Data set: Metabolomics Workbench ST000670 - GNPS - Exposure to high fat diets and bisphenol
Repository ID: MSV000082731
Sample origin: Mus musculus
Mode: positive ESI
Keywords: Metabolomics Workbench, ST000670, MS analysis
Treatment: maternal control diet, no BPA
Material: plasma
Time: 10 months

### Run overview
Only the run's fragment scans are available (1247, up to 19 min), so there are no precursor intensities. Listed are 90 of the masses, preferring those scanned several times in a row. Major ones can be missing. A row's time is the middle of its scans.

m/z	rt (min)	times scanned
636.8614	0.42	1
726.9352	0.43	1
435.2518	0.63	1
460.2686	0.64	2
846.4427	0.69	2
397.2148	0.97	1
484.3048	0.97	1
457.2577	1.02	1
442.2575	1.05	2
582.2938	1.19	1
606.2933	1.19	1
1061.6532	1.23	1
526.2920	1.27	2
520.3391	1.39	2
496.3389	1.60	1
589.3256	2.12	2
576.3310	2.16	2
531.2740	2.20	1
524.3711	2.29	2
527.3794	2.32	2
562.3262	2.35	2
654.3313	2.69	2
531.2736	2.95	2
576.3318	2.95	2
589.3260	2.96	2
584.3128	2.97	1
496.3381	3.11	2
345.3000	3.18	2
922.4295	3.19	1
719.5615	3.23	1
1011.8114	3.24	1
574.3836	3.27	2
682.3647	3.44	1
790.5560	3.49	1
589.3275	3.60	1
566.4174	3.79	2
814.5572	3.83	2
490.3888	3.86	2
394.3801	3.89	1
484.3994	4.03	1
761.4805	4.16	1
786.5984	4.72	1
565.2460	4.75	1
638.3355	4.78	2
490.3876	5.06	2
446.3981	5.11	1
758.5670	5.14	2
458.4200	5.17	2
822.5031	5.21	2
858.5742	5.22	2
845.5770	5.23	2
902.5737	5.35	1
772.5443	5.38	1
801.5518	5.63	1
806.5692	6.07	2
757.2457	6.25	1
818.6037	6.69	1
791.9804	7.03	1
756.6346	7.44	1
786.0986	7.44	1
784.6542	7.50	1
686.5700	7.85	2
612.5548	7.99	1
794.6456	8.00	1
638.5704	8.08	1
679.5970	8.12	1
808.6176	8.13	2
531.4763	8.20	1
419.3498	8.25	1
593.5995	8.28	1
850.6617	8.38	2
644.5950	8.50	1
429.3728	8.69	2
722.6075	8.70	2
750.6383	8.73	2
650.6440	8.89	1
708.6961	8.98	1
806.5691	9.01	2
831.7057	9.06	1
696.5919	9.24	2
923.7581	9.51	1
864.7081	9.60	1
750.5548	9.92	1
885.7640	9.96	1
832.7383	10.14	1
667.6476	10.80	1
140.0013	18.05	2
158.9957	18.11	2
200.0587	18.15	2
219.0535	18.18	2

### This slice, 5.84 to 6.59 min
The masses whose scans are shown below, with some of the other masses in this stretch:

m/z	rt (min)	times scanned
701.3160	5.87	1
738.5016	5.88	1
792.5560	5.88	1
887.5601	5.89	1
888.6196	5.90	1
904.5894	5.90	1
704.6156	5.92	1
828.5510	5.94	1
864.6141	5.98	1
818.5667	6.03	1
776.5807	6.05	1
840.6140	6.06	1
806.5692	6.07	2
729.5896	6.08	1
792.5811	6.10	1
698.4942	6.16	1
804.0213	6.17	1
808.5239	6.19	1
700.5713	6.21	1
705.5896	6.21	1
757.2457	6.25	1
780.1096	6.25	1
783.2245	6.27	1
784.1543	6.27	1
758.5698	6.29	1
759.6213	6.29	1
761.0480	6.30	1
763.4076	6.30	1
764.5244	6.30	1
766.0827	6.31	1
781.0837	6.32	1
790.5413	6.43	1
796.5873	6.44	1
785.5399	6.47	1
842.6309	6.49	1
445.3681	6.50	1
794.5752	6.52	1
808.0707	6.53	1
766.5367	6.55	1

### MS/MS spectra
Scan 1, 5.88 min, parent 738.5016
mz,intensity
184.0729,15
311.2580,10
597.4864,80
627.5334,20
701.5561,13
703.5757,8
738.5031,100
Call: Ion formula C41H73NO8P+; adduct and structure open.

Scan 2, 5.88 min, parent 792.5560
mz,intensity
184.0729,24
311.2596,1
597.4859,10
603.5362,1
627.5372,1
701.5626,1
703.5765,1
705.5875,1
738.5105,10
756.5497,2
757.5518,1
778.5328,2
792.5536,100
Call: Tentative composition C45H79NO8P+. A better scan would help confirm this.

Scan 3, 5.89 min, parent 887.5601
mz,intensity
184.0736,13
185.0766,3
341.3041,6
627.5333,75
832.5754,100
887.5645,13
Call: Tentative composition C47H84O13P+.

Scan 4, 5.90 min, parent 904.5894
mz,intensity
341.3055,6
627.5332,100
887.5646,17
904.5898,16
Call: PI 38:4, C47H83O13P, [M+NH4]+; phosphatidylinositol by its class-specific fragments.

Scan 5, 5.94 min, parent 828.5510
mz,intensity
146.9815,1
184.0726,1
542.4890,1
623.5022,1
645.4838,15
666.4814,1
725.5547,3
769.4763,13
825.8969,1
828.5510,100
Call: Ion C46H80NNaO8P+, likely [M+Na]+ of C46H80NO8P; structure open.

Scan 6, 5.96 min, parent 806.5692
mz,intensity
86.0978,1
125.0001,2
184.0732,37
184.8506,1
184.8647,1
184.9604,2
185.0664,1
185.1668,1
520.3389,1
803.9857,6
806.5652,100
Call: Level 3: PC 38:6 | C46H80NO8P | [M+H]+. Only the total of carbons and double bonds is known.

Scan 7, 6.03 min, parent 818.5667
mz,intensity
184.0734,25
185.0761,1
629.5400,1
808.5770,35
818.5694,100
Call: Tentative composition C47H81NO8P+.

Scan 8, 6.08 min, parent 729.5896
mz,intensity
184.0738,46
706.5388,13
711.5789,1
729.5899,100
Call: sphingomyelin; SM 36:2;O2; C41H81N2O6P; [M+H]+.

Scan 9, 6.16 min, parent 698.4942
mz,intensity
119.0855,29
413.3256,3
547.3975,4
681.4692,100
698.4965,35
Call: Tentative composition C42H68NO7+.
Possible structures for C42H64O7 [M+NH4]+ (probability):
  CCCCCCCCCCCCCCCCCC(=O)OCC(O)C1OC(c2ccc(C)c(C)c2)OC2COC(c3ccc(C)c(C)c3)OC21 (14%)
  other (86%)

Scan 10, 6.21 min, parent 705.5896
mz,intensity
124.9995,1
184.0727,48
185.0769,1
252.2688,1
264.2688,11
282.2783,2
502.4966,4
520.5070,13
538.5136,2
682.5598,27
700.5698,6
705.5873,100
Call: Level 3: SM 34:0;O2 | C39H81N2O6P | [M+H]+.

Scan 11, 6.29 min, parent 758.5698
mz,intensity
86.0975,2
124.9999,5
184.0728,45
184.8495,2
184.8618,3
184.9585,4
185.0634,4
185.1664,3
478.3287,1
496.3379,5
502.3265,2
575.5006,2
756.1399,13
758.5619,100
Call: Lipid: PC 34:2 (C42H80NO8P, [M+H]+).

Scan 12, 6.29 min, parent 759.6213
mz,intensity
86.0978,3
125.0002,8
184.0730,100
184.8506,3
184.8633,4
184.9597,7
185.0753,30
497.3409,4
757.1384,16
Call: Likely the lipid SM 37:3;O2 (C42H81N2O6P, [M+NH4]+). The selected precursor is its M+1 isotope peak.

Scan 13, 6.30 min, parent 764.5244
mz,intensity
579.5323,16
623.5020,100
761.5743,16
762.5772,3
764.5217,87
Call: [M+H]+ of PE 38:6, C43H74NO8P (rule-based lipid annotation).

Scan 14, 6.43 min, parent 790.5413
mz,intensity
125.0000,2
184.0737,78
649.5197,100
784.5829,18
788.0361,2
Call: Tentative composition C45H77NO8P+. Class: Glycerophospholipids.

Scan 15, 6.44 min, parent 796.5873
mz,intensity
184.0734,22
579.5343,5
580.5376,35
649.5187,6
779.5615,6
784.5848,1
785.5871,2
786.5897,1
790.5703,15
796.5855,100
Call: Tentative composition C45H83NO8P+.

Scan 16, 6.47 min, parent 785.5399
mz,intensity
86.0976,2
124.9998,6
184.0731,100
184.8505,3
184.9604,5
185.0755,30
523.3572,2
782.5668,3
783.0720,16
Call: Tentative composition C42H78N2O9P+.

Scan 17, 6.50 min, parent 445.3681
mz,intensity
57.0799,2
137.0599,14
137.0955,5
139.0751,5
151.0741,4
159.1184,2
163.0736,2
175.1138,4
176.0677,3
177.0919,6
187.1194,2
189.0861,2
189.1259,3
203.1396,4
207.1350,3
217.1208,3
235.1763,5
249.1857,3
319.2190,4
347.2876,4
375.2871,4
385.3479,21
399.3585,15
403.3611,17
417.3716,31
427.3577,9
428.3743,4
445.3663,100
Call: Ion formula C29H49O3+; adduct and structure open.
Possible structures for C29H48O3 [M+H]+ (probability):
  CC(=O)Oc1cc(C)c2c(c1)CCC(C)(CCCC(C)CCCC(C)CCCC(C)C)O2 (10%)
  CC(=CCC1=C(C)C(=O)C2(C)OC2(C)C1=O)CCCC(C)CCCC(C)CCCC(C)C (4%)
  other (86%)

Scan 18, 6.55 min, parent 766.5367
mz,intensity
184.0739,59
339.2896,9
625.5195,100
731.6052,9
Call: Ion formula C43H77NO8P+; adduct and structure open.

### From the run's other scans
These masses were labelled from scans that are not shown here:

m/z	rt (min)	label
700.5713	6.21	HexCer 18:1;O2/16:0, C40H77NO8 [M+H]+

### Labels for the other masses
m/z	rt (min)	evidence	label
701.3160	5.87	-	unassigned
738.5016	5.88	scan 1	probably C41H73NO8P+
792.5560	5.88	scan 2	tentatively C45H79NO8P+
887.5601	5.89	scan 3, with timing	probably [M+H]+ of the molecule that gives 904.5894 (PI 38:4)
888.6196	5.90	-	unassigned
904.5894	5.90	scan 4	PI 38:4, C47H83O13P [M+NH4]+
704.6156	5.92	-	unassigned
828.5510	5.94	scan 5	probably C46H80NO8P [M+Na]+
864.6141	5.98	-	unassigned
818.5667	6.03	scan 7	tentatively C47H81NO8P+
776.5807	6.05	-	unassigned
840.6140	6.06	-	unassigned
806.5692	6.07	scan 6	PC 38:6, C46H80NO8P [M+H]+
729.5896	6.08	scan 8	SM 36:2;O2, C41H81N2O6P [M+H]+
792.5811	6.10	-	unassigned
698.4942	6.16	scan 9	tentatively C42H68NO7+
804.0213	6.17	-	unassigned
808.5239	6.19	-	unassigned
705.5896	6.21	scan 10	SM 34:0;O2, C39H81N2O6P [M+H]+
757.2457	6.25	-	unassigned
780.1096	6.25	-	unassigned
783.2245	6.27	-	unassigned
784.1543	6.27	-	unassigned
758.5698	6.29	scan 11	PC 34:2, C42H80NO8P [M+H]+
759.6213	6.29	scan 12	perhaps an isotope peak of C42H85N3O6P+
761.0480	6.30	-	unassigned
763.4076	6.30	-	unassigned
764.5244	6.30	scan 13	PE 38:6, C43H74NO8P [M+H]+
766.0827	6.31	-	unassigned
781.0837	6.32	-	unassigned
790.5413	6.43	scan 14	tentatively C45H77NO8P+
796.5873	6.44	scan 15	tentatively C45H83NO8P+
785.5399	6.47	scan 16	tentatively C42H78N2O9P+
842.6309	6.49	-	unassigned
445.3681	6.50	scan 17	C29H49O3+
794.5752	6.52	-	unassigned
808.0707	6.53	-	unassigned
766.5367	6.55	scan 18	C43H77NO8P+

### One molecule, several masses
- At 5.90 min, 2 masses probably come from one molecule, PI 38:4 (C47H83O13P): 904.5894 [M+NH4]+ and 887.5601 [M+H]+.